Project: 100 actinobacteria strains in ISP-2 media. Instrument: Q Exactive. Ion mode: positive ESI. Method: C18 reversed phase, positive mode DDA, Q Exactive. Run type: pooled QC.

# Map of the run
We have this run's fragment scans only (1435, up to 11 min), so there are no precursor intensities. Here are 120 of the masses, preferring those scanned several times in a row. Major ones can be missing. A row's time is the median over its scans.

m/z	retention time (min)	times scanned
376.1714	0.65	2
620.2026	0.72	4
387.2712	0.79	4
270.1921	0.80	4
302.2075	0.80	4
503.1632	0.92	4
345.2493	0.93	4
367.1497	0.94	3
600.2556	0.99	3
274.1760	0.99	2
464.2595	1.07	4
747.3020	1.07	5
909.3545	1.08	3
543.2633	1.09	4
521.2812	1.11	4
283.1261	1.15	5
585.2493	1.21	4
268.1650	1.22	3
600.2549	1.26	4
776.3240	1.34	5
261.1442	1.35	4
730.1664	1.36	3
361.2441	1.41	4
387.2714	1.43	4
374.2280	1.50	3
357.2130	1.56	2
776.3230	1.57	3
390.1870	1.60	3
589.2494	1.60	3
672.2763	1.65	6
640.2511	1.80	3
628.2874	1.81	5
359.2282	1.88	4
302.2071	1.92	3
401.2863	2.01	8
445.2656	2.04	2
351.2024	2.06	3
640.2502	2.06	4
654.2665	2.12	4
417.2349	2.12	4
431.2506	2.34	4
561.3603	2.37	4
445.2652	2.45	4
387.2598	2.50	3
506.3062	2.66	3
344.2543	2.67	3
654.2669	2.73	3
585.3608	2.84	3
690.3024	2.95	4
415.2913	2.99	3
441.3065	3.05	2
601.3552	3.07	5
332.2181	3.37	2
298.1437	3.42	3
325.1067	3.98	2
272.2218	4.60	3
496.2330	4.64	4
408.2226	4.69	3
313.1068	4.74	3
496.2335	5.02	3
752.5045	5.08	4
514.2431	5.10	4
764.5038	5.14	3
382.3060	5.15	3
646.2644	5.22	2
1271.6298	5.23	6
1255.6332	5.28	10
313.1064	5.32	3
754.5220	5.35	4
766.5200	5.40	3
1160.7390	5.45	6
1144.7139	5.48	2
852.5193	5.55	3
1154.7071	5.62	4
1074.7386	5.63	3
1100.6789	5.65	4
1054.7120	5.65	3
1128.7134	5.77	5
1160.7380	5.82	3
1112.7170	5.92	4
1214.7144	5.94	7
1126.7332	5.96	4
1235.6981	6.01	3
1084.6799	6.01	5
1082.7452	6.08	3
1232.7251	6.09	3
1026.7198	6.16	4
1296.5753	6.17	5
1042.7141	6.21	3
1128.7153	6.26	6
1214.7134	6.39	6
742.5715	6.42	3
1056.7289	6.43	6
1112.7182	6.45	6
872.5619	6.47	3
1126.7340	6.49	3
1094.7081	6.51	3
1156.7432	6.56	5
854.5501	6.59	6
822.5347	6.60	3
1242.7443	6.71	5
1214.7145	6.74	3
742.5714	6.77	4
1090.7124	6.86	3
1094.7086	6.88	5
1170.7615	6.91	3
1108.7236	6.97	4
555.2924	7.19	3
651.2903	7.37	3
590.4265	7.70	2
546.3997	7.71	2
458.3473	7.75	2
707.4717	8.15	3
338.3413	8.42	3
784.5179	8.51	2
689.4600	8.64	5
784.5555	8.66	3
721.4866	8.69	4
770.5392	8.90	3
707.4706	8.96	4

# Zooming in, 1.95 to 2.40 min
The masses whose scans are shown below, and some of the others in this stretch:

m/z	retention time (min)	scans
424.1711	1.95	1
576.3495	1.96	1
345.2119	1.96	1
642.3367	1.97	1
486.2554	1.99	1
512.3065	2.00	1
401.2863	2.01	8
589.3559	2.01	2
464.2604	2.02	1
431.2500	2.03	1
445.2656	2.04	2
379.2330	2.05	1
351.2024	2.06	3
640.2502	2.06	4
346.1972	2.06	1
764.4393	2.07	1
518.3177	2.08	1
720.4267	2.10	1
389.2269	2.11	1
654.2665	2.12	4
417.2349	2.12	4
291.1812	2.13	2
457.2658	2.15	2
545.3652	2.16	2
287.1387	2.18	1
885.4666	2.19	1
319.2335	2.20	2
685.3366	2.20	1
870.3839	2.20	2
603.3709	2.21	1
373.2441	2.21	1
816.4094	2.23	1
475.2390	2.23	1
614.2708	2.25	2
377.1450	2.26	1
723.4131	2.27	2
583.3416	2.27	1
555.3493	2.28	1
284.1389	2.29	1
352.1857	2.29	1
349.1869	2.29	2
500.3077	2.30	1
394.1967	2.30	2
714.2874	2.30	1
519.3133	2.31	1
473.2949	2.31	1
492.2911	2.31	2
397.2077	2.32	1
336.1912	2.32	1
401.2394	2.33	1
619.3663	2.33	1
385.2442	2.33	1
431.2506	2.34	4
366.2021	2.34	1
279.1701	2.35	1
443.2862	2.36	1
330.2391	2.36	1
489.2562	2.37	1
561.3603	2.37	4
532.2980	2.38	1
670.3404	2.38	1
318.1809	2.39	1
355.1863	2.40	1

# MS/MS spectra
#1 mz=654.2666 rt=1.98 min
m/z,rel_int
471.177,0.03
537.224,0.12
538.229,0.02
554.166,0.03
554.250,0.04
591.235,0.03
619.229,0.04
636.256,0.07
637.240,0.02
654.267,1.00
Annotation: Mass differences fit NH3 to 637.240, H2O to 636.256, H2O + NH3 to 619.229. Ranked ion formulas (unconfirmed): C33H40N3O11+ 0.20.

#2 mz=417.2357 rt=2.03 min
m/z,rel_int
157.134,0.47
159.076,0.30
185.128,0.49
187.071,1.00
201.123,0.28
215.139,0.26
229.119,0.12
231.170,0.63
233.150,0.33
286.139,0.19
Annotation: Ion C18H33N4O7+, likely [M+H]+ of C18H32N4O7; structure open. (p = 0.97).
Assigned peaks:
  m/z 157.134 C8H17N2O+
  m/z 159.076 C6H11N2O3+
  m/z 185.128 C9H17N2O2+
  m/z 187.071 C7H11N2O4+
  m/z 201.123 C9H17N2O3+
  m/z 215.139 C10H19N2O3+
  m/z 229.119 C10H17N2O4+ (loss of C8H16N2O3)
  m/z 231.170 C11H23N2O3+ (loss of C7H10N2O4)
  m/z 233.150 C10H21N2O4+ (loss of C8H12N2O3)
  m/z 286.139 C12H20N3O5+ (loss of C6H13NO2)

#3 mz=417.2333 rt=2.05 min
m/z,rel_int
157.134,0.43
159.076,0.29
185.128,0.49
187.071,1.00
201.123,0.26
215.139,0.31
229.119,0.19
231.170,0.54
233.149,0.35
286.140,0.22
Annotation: Ion C18H33N4O7+, likely [M+H]+ of C18H32N4O7; structure open. (p = 0.97).
Assigned peaks:
  m/z 157.134 C8H17N2O+
  m/z 159.076 C6H11N2O3+
  m/z 185.128 C9H17N2O2+
  m/z 187.071 C7H11N2O4+
  m/z 201.123 C9H17N2O3+
  m/z 215.139 C10H19N2O3+
  m/z 229.119 C10H17N2O4+ (loss of C8H16N2O3)
  m/z 231.170 C11H23N2O3+ (loss of C7H10N2O4)
  m/z 233.149 C10H21N2O4+ (loss of C8H12N2O3)
  m/z 286.140 C12H20N3O5+ (loss of C6H13NO2)

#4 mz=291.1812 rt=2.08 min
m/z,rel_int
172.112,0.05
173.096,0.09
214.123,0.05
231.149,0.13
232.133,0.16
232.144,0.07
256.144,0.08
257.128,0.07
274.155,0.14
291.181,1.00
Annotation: Ion C15H23N4O2+, likely [M+H]+ of C15H22N4O2; structure open. (p = 0.94).
Assigned peaks:
  m/z 172.112 C12H14N+ (loss of C3H9N3O2)
  m/z 173.096 C12H13O+ (loss of C3H10N4O)
  m/z 214.123 C14H16NO+ (loss of CH7N3O)
  m/z 231.149 C14H19N2O+ (loss of CH4N2O)
  m/z 232.133 C14H18NO2+ (loss of CH5N3)
  m/z 232.144 C13H18N3O+ (loss of C2H5NO)
  m/z 256.144 C15H18N3O+ (loss of H2O + NH3)
  m/z 274.155 C15H20N3O2+ (loss of NH3)
  m/z 291.181 C15H23N4O2+ (precursor)

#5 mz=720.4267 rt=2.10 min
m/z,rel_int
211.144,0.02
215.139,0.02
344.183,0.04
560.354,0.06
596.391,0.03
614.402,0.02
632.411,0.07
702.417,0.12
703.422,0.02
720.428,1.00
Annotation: Mass differences fit H2O to 702.417. Ranked ion formulas (unconfirmed): C34H62N3O13+ 0.18.

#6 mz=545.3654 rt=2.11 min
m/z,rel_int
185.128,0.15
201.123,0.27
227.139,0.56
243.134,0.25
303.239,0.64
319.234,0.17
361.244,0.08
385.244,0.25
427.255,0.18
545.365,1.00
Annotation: Ion C25H49N6O7+, likely [M+H]+ of C25H48N6O7; structure open. (p = 1.00). Class: Fatty Acyls.
Structure candidates for C25H48N6O7 [M+H]+, most likely first:
  CC(=O)N(O)CCCCCNC(=O)CCC(=O)N(O)CCCCCNC(=O)CCC(=O)NCCCCCN 0.15
  CC(=O)NCCCCCNC(=O)CCC(=O)N(O)CCCCCNC(=O)CCC(=O)N(O)CCCCCN 0.08
  CC(=O)N(O)CCCCCNC(=O)CCC(=O)NCCCCCNC(=O)CCC(=O)N(O)CCCCCN 0.05
  none of these 0.72
Assigned peaks:
  m/z 185.128 C9H17N2O2+
  m/z 201.123 C9H17N2O3+
  m/z 227.139 C11H19N2O3+
  m/z 243.134 C11H19N2O4+
  m/z 303.239 C14H31N4O3+
  m/z 319.234 C14H31N4O4+
  m/z 361.244 C16H33N4O5+ (loss of C9H16N2O2)
  m/z 385.244 C18H33N4O5+ (loss of C7H16N2O2)
  m/z 427.255 C20H35N4O6+ (loss of C5H14N2O)
  m/z 545.365 C25H49N6O7+ (precursor)

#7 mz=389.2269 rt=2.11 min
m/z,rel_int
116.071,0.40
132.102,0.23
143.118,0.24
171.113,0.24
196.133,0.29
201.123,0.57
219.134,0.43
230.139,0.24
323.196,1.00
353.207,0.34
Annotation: Ranked ion formulas (unconfirmed): C18H33N2O7+ 0.57. Top candidate: [M+H]+ of C18H32N2O7. Assuming C18H33N2O7+: assigned product ions: 353.207 C18H29N2O5+, 323.196 C17H27N2O4+, 230.139 C11H20NO4+, 219.134 C9H19N2O4+, 201.123 C9H17N2O3+, 196.133 C11H18NO2+, 171.113 C8H15N2O2+, 143.118 C7H15N2O+, 132.102 C6H14NO2+, 116.071 C5H10NO2+.

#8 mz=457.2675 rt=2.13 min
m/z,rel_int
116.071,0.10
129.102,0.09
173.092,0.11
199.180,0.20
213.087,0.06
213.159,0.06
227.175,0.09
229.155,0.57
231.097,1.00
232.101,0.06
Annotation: Best ion formula, uncertain: C21H37N4O7+. (p = 0.51).
Assigned peaks:
  m/z 116.071 C5H10NO2+
  m/z 129.102 C6H13N2O+
  m/z 173.092 C7H13N2O3+
  m/z 199.180 C11H23N2O+
  m/z 213.087 C9H13N2O4+
  m/z 213.159 C11H21N2O2+
  m/z 227.175 C12H23N2O2+
  m/z 229.155 C11H21N2O3+
  m/z 231.097 C9H15N2O5+

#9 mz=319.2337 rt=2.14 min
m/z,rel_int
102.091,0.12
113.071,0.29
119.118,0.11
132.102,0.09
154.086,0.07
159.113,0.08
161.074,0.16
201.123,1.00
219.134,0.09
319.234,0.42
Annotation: Best ion formula, uncertain: C14H31N4O4+. (p = 0.51).
Assigned peaks:
  m/z 102.091 C5H12NO+
  m/z 113.071 C5H9N2O+
  m/z 119.118 C5H15N2O+
  m/z 132.102 C6H14NO2+ (loss of C8H17N3O2)
  m/z 154.086 C8H12NO2+
  m/z 159.113 C7H15N2O2+ (loss of C7H16N2O2)
  m/z 201.123 C9H17N2O3+ (loss of C5H14N2O)
  m/z 219.134 C9H19N2O4+ (loss of C5H12N2)
  m/z 319.234 C14H31N4O4+ (precursor)

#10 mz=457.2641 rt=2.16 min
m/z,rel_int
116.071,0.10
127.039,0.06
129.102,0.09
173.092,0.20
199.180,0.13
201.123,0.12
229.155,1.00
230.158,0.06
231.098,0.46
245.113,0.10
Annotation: Best ion formula, uncertain: C21H37N4O7+. (p = 0.51).
Assigned peaks:
  m/z 116.071 C5H10NO2+
  m/z 127.039 C6H7O3+
  m/z 129.102 C6H13N2O+
  m/z 173.092 C7H13N2O3+
  m/z 199.180 C11H23N2O+
  m/z 201.123 C9H17N2O3+
  m/z 229.155 C11H21N2O3+
  m/z 231.098 C9H15N2O5+
  m/z 245.113 C10H17N2O5+

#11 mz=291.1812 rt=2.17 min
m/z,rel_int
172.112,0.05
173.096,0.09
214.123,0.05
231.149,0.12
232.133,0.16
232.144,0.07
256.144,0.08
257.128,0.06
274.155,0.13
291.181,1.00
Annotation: Ion C15H23N4O2+, likely [M+H]+ of C15H22N4O2; structure open. (p = 0.94).
Assigned peaks:
  m/z 172.112 C12H14N+ (loss of C3H9N3O2)
  m/z 173.096 C12H13O+ (loss of C3H10N4O)
  m/z 214.123 C14H16NO+ (loss of CH7N3O)
  m/z 231.149 C14H19N2O+ (loss of CH4N2O)
  m/z 232.133 C14H18NO2+ (loss of CH5N3)
  m/z 232.144 C13H18N3O+ (loss of C2H5NO)
  m/z 256.144 C15H18N3O+ (loss of H2O + NH3)
  m/z 274.155 C15H20N3O2+ (loss of NH3)
  m/z 291.181 C15H23N4O2+ (precursor)

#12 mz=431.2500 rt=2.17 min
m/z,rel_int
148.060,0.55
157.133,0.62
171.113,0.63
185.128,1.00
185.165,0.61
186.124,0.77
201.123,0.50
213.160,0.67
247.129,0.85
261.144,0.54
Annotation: Ion C19H35N4O7+, likely [M+H]+ of C19H34N4O7; structure open. (p = 0.93).
Assigned peaks:
  m/z 148.060 C5H10NO4+
  m/z 157.133 C8H17N2O+
  m/z 171.113 C8H15N2O2+
  m/z 185.128 C9H17N2O2+
  m/z 185.165 C10H21N2O+
  m/z 186.124 C8H16N3O2+
  m/z 201.123 C9H17N2O3+
  m/z 213.160 C11H21N2O2+
  m/z 247.129 C10H19N2O5+ (loss of C9H16N2O2)
  m/z 261.144 C11H21N2O5+ (loss of C8H14N2O2)

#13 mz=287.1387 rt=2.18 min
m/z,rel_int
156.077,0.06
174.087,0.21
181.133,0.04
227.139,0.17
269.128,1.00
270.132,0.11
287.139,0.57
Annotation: Best ion formula, uncertain: C16H19N2O3+. (p = 0.69).
Structure candidates for C16H18N2O3 [M+H]+, most likely first:
  OCC(O)C(O)CCc1nccc2c1[nH]c1ccccc12 (in silico) 0.12
  Epiisopiloturine, Cn1cnc(CC2COC(=O)C2C(O)c2ccccc2)c1 0.05
  Pilosine, Cn1cncc1CC1COC(=O)C1C(O)c1ccccc1 0.04
  none of these 0.79
Assigned peaks:
  m/z 269.128 C16H17N2O2+ (loss of H2O)
  m/z 287.139 C16H19N2O3+ (precursor)

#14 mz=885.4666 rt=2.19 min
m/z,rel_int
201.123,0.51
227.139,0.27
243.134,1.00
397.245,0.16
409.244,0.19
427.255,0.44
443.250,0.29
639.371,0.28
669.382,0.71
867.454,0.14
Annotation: Ion C37H69N6O18+, likely [M+H]+ of C37H68N6O18; structure open. (p = 0.78).
Structure candidates for C37H68N6O18 [M+H]+, most likely first:
  CC(=O)N(O)CCCCCNC(=O)CCC(=O)N(O)CCCCCNC(=O)CCC(=O)N(O)CCCCCNCC1(O)OC(CO)C(OC2OC(CO)C(O)C(O)C2O)C1O (in silico) 0.10
  CC(=O)N(O)CCCCCNC(=O)CCC(=O)N(O)CCCCCNC(=O)CCC(=O)N(O)CCCCCNCC1(O)OC(CO)C(O)C1OC1OC(CO)C(O)C(O)C1O (in silico) 0.03
  none of these 0.87
Assigned peaks:
  m/z 201.123 C9H17N2O3+
  m/z 227.139 C11H19N2O3+
  m/z 243.134 C11H19N2O4+
  m/z 397.245 C19H33N4O5+
  m/z 443.250 C20H35N4O7+
  m/z 867.454 C37H67N6O17+ (loss of H2O)

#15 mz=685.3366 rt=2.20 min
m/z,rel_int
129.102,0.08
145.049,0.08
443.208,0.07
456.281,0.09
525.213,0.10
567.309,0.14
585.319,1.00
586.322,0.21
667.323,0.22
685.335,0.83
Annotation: Low-mass fragments fit 145.049 C6H9O4+, 129.102 C6H13N2O+.

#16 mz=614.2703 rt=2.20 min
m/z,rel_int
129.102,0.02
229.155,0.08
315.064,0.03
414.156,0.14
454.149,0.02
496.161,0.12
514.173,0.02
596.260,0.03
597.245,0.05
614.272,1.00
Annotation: Mass differences fit NH3 to 597.245, H2O to 596.260. Ranked ion formulas (unconfirmed): C31H40N3O10+ 0.73. Assuming C31H40N3O10+: assigned ions: 597.245 C31H37N2O10+, 596.260 C31H38N3O9+, 496.161 C26H26NO9+, 454.149 C24H24NO8+, 414.156 C22H24NO7+, 229.155 C11H21N2O3+, 129.102 C6H13N2O+.

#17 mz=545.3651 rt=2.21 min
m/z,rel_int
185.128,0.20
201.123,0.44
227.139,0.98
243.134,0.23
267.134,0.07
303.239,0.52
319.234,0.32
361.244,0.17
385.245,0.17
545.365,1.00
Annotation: Ion C25H49N6O7+, likely [M+H]+ of C25H48N6O7; structure open. (p = 0.99). Class: Fatty Acyls.
Structure candidates for C25H48N6O7 [M+H]+, most likely first:
  CC(=O)N(O)CCCCCNC(=O)CCC(=O)N(O)CCCCCNC(=O)CCC(=O)NCCCCCN 0.15
  CC(=O)NCCCCCNC(=O)CCC(=O)N(O)CCCCCNC(=O)CCC(=O)N(O)CCCCCN 0.08
  CC(=O)N(O)CCCCCNC(=O)CCC(=O)NCCCCCNC(=O)CCC(=O)N(O)CCCCCN 0.05
  none of these 0.72
Assigned peaks:
  m/z 185.128 C9H17N2O2+
  m/z 201.123 C9H17N2O3+
  m/z 227.139 C11H19N2O3+
  m/z 243.134 C11H19N2O4+
  m/z 267.134 C13H19N2O4+
  m/z 303.239 C14H31N4O3+
  m/z 319.234 C14H31N4O4+
  m/z 361.244 C16H33N4O5+ (loss of C9H16N2O2)
  m/z 385.245 C18H33N4O5+ (loss of C7H16N2O2)
  m/z 545.365 C25H49N6O7+ (precursor)

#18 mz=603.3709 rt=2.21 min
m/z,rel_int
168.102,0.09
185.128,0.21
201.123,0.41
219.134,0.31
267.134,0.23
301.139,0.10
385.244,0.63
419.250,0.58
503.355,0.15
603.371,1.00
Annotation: Ion C27H51N6O9+, likely [M+H]+ of C27H50N6O9; structure open. (p = 0.99).
Structure candidates for C27H50N6O9 [M+H]+, most likely first:
  NCCCCCNC(=O)CCC(=O)N(O)CCCCCNC(=O)CCC(=O)N(O)CCCCCNC(=O)CCC(=O)O (in silico) 0.12
  none of these 0.88
Assigned peaks:
  m/z 168.102 C9H14NO2+
  m/z 185.128 C9H17N2O2+
  m/z 201.123 C9H17N2O3+
  m/z 219.134 C9H19N2O4+
  m/z 267.134 C13H19N2O4+
  m/z 301.139 C13H21N2O6+
  m/z 419.250 C18H35N4O7+ (loss of C9H16N2O2)
  m/z 503.355 C23H47N6O6+ (loss of C4H4O3)
  m/z 603.371 C27H51N6O9+ (precursor)

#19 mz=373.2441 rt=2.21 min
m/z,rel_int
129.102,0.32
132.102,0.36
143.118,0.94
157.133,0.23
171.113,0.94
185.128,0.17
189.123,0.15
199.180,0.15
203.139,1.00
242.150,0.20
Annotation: Ion C17H33N4O5+, likely [M+H]+ of C17H32N4O5; structure open. (p = 0.99).
Assigned peaks:
  m/z 129.102 C6H13N2O+
  m/z 132.102 C6H14NO2+
  m/z 143.118 C7H15N2O+
  m/z 157.133 C8H17N2O+
  m/z 171.113 C8H15N2O2+
  m/z 185.128 C9H17N2O2+ (loss of C8H16N2O3)
  m/z 189.123 C8H17N2O3+ (loss of C9H16N2O2)
  m/z 199.180 C11H23N2O+ (loss of C6H10N2O4)
  m/z 203.139 C9H19N2O3+ (loss of C8H14N2O2)
  m/z 242.150 C11H20N3O3+ (loss of C6H13NO2)

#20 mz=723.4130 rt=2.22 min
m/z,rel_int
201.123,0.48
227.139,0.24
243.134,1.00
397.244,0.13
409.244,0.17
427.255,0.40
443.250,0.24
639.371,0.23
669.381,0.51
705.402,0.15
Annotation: [M+H]+ of C31H58N6O13; a weak lead is CC(=O)N(O)CCCCCNC(=O)CCC(=O)N(O)CCCCCNC(=O)CCC(=O)N(O)CCCCCNCC1(O)OC(CO)C(O)C1O or something close to it. (p = 0.52). Class: Organooxygen compounds.
Structure candidates for C31H58N6O13 [M+H]+, most likely first:
  CC(=O)N(O)CCCCCNC(=O)CCC(=O)N(O)CCCCCNC(=O)CCC(=O)N(O)CCCCCNCC1(O)OC(CO)C(O)C1O 0.39
  none of these 0.61
Assigned peaks:
  m/z 201.123 C9H17N2O3+
  m/z 227.139 C11H19N2O3+
  m/z 243.134 C11H19N2O4+
  m/z 669.381 C31H53N6O10+ (loss of 3 H2O)
  m/z 705.402 C31H57N6O12+ (loss of H2O)

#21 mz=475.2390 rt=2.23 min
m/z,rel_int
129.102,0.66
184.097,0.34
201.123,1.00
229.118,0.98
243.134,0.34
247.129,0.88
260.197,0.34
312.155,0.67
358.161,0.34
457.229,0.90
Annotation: Ion C20H35N4O9+, likely [M+H]+ of C20H34N4O9; structure open. (p = 0.98).
Assigned peaks:
  m/z 129.102 C6H13N2O+
  m/z 184.097 C9H14NO3+
  m/z 201.123 C9H17N2O3+
  m/z 229.118 C10H17N2O4+
  m/z 243.134 C11H19N2O4+
  m/z 247.129 C10H19N2O5+
  m/z 260.197 C12H26N3O3+
  m/z 312.155 C14H22N3O5+ (loss of C6H13NO4)
  m/z 358.161 C15H24N3O7+ (loss of C5H11NO2)
  m/z 457.229 C20H33N4O8+ (loss of H2O)

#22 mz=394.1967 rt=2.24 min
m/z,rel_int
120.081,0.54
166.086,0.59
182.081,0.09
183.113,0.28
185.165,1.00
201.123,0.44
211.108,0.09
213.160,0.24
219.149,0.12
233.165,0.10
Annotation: [M+H]+ of C19H27N3O6; probably Glu-Val-Phe, CC(C)C(NC(=O)C(N)CCC(=O)O)C(=O)NC(Cc1ccccc1)C(=O)O or a near isomer. (p = 0.72).
Structure candidates for C19H27N3O6 [M+H]+, most likely first:
  Glu-Val-Phe, CC(C)C(NC(=O)C(N)CCC(=O)O)C(=O)NC(Cc1ccccc1)C(=O)O 0.13
  none of these 0.87
Assigned peaks:
  m/z 120.081 C8H10N+
  m/z 166.086 C9H12NO2+
  m/z 182.081 C9H12NO3+
  m/z 183.113 C9H15N2O2+
  m/z 185.165 C10H21N2O+
  m/z 201.123 C9H17N2O3+ (loss of C10H11NO3)
  m/z 211.108 C10H15N2O3+ (loss of C9H13NO3)
  m/z 213.160 C11H21N2O2+ (loss of C8H7NO4)
  m/z 219.149 C13H19N2O+ (loss of C6H9NO5)
  m/z 233.165 C14H21N2O+ (loss of C5H7NO5)

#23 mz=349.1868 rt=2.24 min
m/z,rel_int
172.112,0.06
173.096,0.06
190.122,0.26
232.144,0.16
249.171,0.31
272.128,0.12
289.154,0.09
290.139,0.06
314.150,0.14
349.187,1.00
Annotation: Ion C17H25N4O4+, likely [M+H]+ of C17H24N4O4; structure open. (p = 0.98).
Assigned peaks:
  m/z 172.112 C12H14N+ (loss of C5H11N3O4)
  m/z 173.096 C12H13O+ (loss of C5H12N4O3)
  m/z 190.122 C12H16NO+ (loss of C5H9N3O3)
  m/z 232.144 C13H18N3O+ (loss of C4H7NO3)
  m/z 249.171 C13H21N4O+ (loss of C4H4O3)
  m/z 272.128 C16H18NO3+ (loss of CH7N3O)
  m/z 289.154 C16H21N2O3+ (loss of CH4N2O)
  m/z 290.139 C16H20NO4+ (loss of CH5N3)
  m/z 314.150 C17H20N3O3+ (loss of H2O + NH3)
  m/z 349.187 C17H25N4O4+ (precursor)

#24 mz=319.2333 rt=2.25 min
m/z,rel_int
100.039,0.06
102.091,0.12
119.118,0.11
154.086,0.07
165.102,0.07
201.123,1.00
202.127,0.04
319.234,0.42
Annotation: Ion C14H31N4O4+, likely [M+H]+ of C14H30N4O4; structure open. (p = 0.90).
Structure candidates for C14H30N4O4 [M+H]+, most likely first:
  NCCCCCN(O)C(=O)CCC(=O)NCCCCCNO (in silico) 0.17
  NCCCCCN(O)C(=O)CCC(=O)N(O)CCCCCN (in silico) 0.04
  none of these 0.79
Assigned peaks:
  m/z 100.039 C4H6NO2+
  m/z 102.091 C5H12NO+
  m/z 119.118 C5H15N2O+
  m/z 154.086 C8H12NO2+
  m/z 165.102 C9H13N2O+
  m/z 201.123 C9H17N2O3+ (loss of C5H14N2O)
  m/z 319.234 C14H31N4O4+ (precursor)

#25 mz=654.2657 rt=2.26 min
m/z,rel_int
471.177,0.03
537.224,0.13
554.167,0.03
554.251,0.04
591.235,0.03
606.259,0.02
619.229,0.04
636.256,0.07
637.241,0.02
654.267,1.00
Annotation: Mass differences fit NH3 to 637.241, H2O to 636.256, H2O + NH3 to 619.229. Ranked ion formulas (unconfirmed): C33H40N3O11+ 0.43; C34H44N3O6S2+ 0.16.

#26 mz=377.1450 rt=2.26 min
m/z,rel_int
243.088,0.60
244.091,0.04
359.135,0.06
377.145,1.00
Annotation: [M+H]+ of C17H20N4O6, probably Riboflavin, Cc1cc2nc3c(=O)[nH]c(=O)nc-3n(CC(O)C(O)C(O)CO)c2cc1C. (p = 0.90). Class: Pteridines and derivatives.
Structure candidates for C17H20N4O6 [M+H]+, most likely first:
  Riboflavin, Cc1cc2nc3c(=O)[nH]c(=O)nc-3n(CC(O)C(O)C(O)CO)c2cc1C 0.90
  none of these 0.10
Assigned peaks:
  m/z 243.088 C12H11N4O2+ from *n1c2nc(=O)[nH]c(=O)c-2nc2cc(C)c(C)cc21
  m/z 359.135 C17H19N4O5+ (loss of H2O)
  m/z 377.145 C17H21N4O6+ (precursor)

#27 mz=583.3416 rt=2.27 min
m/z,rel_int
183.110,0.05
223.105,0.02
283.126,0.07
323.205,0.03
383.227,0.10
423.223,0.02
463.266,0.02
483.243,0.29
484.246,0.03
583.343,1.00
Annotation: deferoxamine, CC(=O)N(O)CCCCCNC(=O)CCC(=O)N(O)CCCCCNC(=O)CCC(=O)N(O)CCCCCN or a close isomer (C25H48N6O8, [M+Na]+). (p = 0.98). Class: Fatty Acyls.
Structure candidates for C25H48N6O8 [M+Na]+, most likely first:
  deferoxamine, CC(=O)N(O)CCCCCNC(=O)CCC(=O)N(O)CCCCCNC(=O)CCC(=O)N(O)CCCCCN 0.35
  CCCC(CNC(=O)CCC(=O)N(O)CCCCCN)N(O)C(=O)CCC(=O)NCCCCCN(O)C(C)=O 0.10
  CCC(=O)N(C(=O)N(O)CCCCCN)C(CC)CCN(O)C(=O)CCC(=O)NCCCCCN(O)C(C)=O 0.09
  CC(=O)ONCCCCCNC(=O)CCC(=O)N(O)CCCCCNC(=O)CCC(=O)N(O)CCCCCN 0.08
  none of these 0.38
Assigned peaks:
  m/z 183.110 C7H16N2NaO2+
  m/z 223.105 C9H16N2NaO3+
  m/z 283.126 C11H20N2NaO5+
  m/z 383.227 C16H32N4NaO5+
  m/z 483.243 C20H36N4NaO8+ (loss of C5H12N2)
  m/z 583.343 C25H48N6NaO8+ (precursor)

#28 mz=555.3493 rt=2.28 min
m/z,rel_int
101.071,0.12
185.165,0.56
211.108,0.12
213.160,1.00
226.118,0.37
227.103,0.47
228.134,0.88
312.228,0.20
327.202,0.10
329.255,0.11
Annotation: Ion C26H47N6O7+, likely [M+H]+ of C26H46N6O7; structure open. (p = 1.00).
Assigned peaks:
  m/z 101.071 C4H9N2O+
  m/z 185.165 C10H21N2O+
  m/z 211.108 C10H15N2O3+
  m/z 213.160 C11H21N2O2+
  m/z 226.118 C10H16N3O3+
  m/z 227.103 C10H15N2O4+
  m/z 228.134 C10H18N3O3+
  m/z 312.228 C16H30N3O3+
  m/z 327.202 C15H27N4O4+
  m/z 329.255 C16H33N4O3+

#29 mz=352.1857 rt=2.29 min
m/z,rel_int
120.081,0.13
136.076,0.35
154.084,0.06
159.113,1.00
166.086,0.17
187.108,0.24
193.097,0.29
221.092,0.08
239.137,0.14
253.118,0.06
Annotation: Ion C17H26N3O5+, likely [M+H]+ of C17H25N3O5; structure open. (p = 0.96). Class: Polypeptides.
Structure candidates for C17H25N3O5 [M+H]+, most likely first:
  Ser-Val-Phe, CC(C)C(NC(=O)C(N)CO)C(=O)NC(Cc1ccccc1)C(=O)O 0.24
  Val-Ser-Phe, CC(C)C(N)C(=O)NC(CO)C(=O)NC(Cc1ccccc1)C(=O)O 0.04
  none of these 0.72
Assigned peaks:
  m/z 120.081 C8H10N+
  m/z 136.076 C8H10NO+
  m/z 159.113 C7H15N2O2+ (loss of C10H11NO3)
  m/z 166.086 C9H12NO2+ (loss of C8H14N2O3)
  m/z 187.108 C8H15N2O3+ (loss of C9H11NO2)
  m/z 193.097 C10H13N2O2+ (loss of C7H13NO3)
  m/z 221.092 C11H13N2O3+ (loss of C6H13NO2)
  m/z 253.118 C12H17N2O4+ (loss of C5H9NO)

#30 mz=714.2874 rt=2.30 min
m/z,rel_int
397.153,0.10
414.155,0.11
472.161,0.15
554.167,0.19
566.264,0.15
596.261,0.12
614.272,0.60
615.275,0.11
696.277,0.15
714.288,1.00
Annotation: Mass differences fit H2O to 696.277.

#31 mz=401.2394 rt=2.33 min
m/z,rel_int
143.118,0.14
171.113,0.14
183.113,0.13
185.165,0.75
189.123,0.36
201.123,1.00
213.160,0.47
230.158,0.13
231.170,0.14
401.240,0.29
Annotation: Best ion formula, uncertain: C18H33N4O6+. (p = 0.77).
Assigned peaks:
  m/z 143.118 C7H15N2O+
  m/z 171.113 C8H15N2O2+
  m/z 183.113 C9H15N2O2+
  m/z 185.165 C10H21N2O+
  m/z 189.123 C8H17N2O3+
  m/z 201.123 C9H17N2O3+
  m/z 213.160 C11H21N2O2+ (loss of C7H12N2O4)
  m/z 231.170 C11H23N2O3+ (loss of C7H10N2O3)
  m/z 401.240 C18H33N4O6+ (precursor)

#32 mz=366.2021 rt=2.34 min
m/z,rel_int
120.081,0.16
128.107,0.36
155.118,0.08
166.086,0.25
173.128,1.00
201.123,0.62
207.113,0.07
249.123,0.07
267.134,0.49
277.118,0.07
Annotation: Ion C18H28N3O5+, likely [M+H]+ of C18H27N3O5; structure open. (p = 1.00). Class: Polypeptides.
Structure candidates for C18H27N3O5 [M+H]+, most likely first:
  Val-Thr-Phe, CC(C)C(N)C(=O)NC(C(=O)NC(Cc1ccccc1)C(=O)O)C(C)O 0.44
  none of these 0.56
Assigned peaks:
  m/z 120.081 C8H10N+
  m/z 128.107 C7H14NO+
  m/z 155.118 C8H15N2O+
  m/z 166.086 C9H12NO2+
  m/z 173.128 C8H17N2O2+ (loss of C10H11NO3)
  m/z 201.123 C9H17N2O3+ (loss of C9H11NO2)
  m/z 207.113 C11H15N2O2+ (loss of C7H13NO3)
  m/z 249.123 C13H17N2O3+ (loss of C5H11NO2)
  m/z 267.134 C13H19N2O4+ (loss of C5H9NO)
  m/z 277.118 C14H17N2O4+ (loss of C4H11NO)

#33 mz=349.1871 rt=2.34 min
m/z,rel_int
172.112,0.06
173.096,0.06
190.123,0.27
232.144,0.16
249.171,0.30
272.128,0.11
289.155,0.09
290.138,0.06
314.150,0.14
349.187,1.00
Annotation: Ion C17H25N4O4+, likely [M+H]+ of C17H24N4O4; structure open. (p = 0.98).
Assigned peaks:
  m/z 172.112 C12H14N+ (loss of C5H11N3O4)
  m/z 173.096 C12H13O+ (loss of C5H12N4O3)
  m/z 190.123 C12H16NO+ (loss of C5H9N3O3)
  m/z 232.144 C13H18N3O+ (loss of C4H7NO3)
  m/z 249.171 C13H21N4O+ (loss of C4H4O3)
  m/z 272.128 C16H18NO3+ (loss of CH7N3O)
  m/z 289.155 C16H21N2O3+ (loss of CH4N2O)
  m/z 290.138 C16H20NO4+ (loss of CH5N3)
  m/z 314.150 C17H20N3O3+ (loss of H2O + NH3)
  m/z 349.187 C17H25N4O4+ (precursor)

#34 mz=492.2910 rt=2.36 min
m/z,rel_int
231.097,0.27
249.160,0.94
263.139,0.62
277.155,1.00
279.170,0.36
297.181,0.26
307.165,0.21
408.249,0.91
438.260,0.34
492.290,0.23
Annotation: Mass differences fit 3 H2O to 438.260.

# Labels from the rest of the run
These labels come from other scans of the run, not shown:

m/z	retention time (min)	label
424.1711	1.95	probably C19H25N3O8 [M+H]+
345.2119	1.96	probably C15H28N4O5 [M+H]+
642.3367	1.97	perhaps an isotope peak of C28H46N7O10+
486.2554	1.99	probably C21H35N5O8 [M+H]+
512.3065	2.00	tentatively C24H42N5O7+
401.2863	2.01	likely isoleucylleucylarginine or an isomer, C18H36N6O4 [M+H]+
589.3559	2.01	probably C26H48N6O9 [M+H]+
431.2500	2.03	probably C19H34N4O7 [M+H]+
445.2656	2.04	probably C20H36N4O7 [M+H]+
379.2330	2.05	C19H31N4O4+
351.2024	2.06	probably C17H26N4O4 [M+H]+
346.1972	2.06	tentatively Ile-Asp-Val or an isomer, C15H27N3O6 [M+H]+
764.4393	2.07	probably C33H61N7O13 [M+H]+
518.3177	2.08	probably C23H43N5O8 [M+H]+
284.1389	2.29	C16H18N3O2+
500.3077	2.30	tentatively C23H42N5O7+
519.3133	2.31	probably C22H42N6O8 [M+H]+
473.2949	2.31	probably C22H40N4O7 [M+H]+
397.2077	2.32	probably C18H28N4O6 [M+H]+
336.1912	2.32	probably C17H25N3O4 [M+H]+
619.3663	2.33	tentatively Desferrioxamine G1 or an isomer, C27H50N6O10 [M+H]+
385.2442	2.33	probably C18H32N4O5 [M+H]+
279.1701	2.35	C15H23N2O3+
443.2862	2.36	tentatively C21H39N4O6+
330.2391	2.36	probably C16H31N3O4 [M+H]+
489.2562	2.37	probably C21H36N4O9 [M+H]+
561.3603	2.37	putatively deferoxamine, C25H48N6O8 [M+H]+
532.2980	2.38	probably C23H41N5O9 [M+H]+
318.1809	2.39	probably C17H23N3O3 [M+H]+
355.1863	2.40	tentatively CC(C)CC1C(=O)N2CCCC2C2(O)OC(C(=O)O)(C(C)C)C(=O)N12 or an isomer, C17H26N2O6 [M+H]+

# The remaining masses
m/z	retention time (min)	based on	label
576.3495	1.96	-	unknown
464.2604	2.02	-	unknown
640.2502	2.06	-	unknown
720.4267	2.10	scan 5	unknown
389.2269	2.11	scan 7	unknown
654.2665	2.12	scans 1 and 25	unknown
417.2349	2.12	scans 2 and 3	probably C18H32N4O7 [M+H]+
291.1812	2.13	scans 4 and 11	probably C15H22N4O2 [M+H]+
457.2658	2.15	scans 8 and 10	tentatively C21H37N4O7+
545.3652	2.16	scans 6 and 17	probably C25H48N6O7 [M+H]+
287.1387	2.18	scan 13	tentatively C16H19N2O3+
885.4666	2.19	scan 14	probably C37H68N6O18 [M+H]+
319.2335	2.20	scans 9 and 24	probably C14H30N4O4 [M+H]+
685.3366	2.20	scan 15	unknown
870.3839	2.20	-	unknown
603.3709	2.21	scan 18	probably C27H50N6O9 [M+H]+
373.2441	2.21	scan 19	probably C17H32N4O5 [M+H]+
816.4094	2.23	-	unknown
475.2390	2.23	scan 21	probably C20H34N4O9 [M+H]+
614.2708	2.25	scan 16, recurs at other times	unknown (perhaps background, or a peak's tail)
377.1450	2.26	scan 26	likely Riboflavin, C17H20N4O6 [M+H]+
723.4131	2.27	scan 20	tentatively CC(=O)N(O)CCCCCNC(=O)CCC(=O)N(O)CCCCCNC(=O)CCC(=O)N(O)CCCCCNCC1(O)OC(CO)C(O)C1O or an isomer, C31H58N6O13 [M+H]+
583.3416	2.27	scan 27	deferoxamine or an isomer, C25H48N6O8 [M+Na]+
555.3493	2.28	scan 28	probably C26H46N6O7 [M+H]+
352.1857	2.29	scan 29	probably C17H25N3O5 [M+H]+
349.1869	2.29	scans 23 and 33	probably C17H24N4O4 [M+H]+
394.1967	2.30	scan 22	likely Glu-Val-Phe or an isomer, C19H27N3O6 [M+H]+
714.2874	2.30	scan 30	unknown
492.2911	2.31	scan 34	unknown
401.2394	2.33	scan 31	tentatively C18H33N4O6+
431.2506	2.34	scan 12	probably C19H34N4O7 [M+H]+
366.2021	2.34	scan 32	probably C18H27N3O5 [M+H]+
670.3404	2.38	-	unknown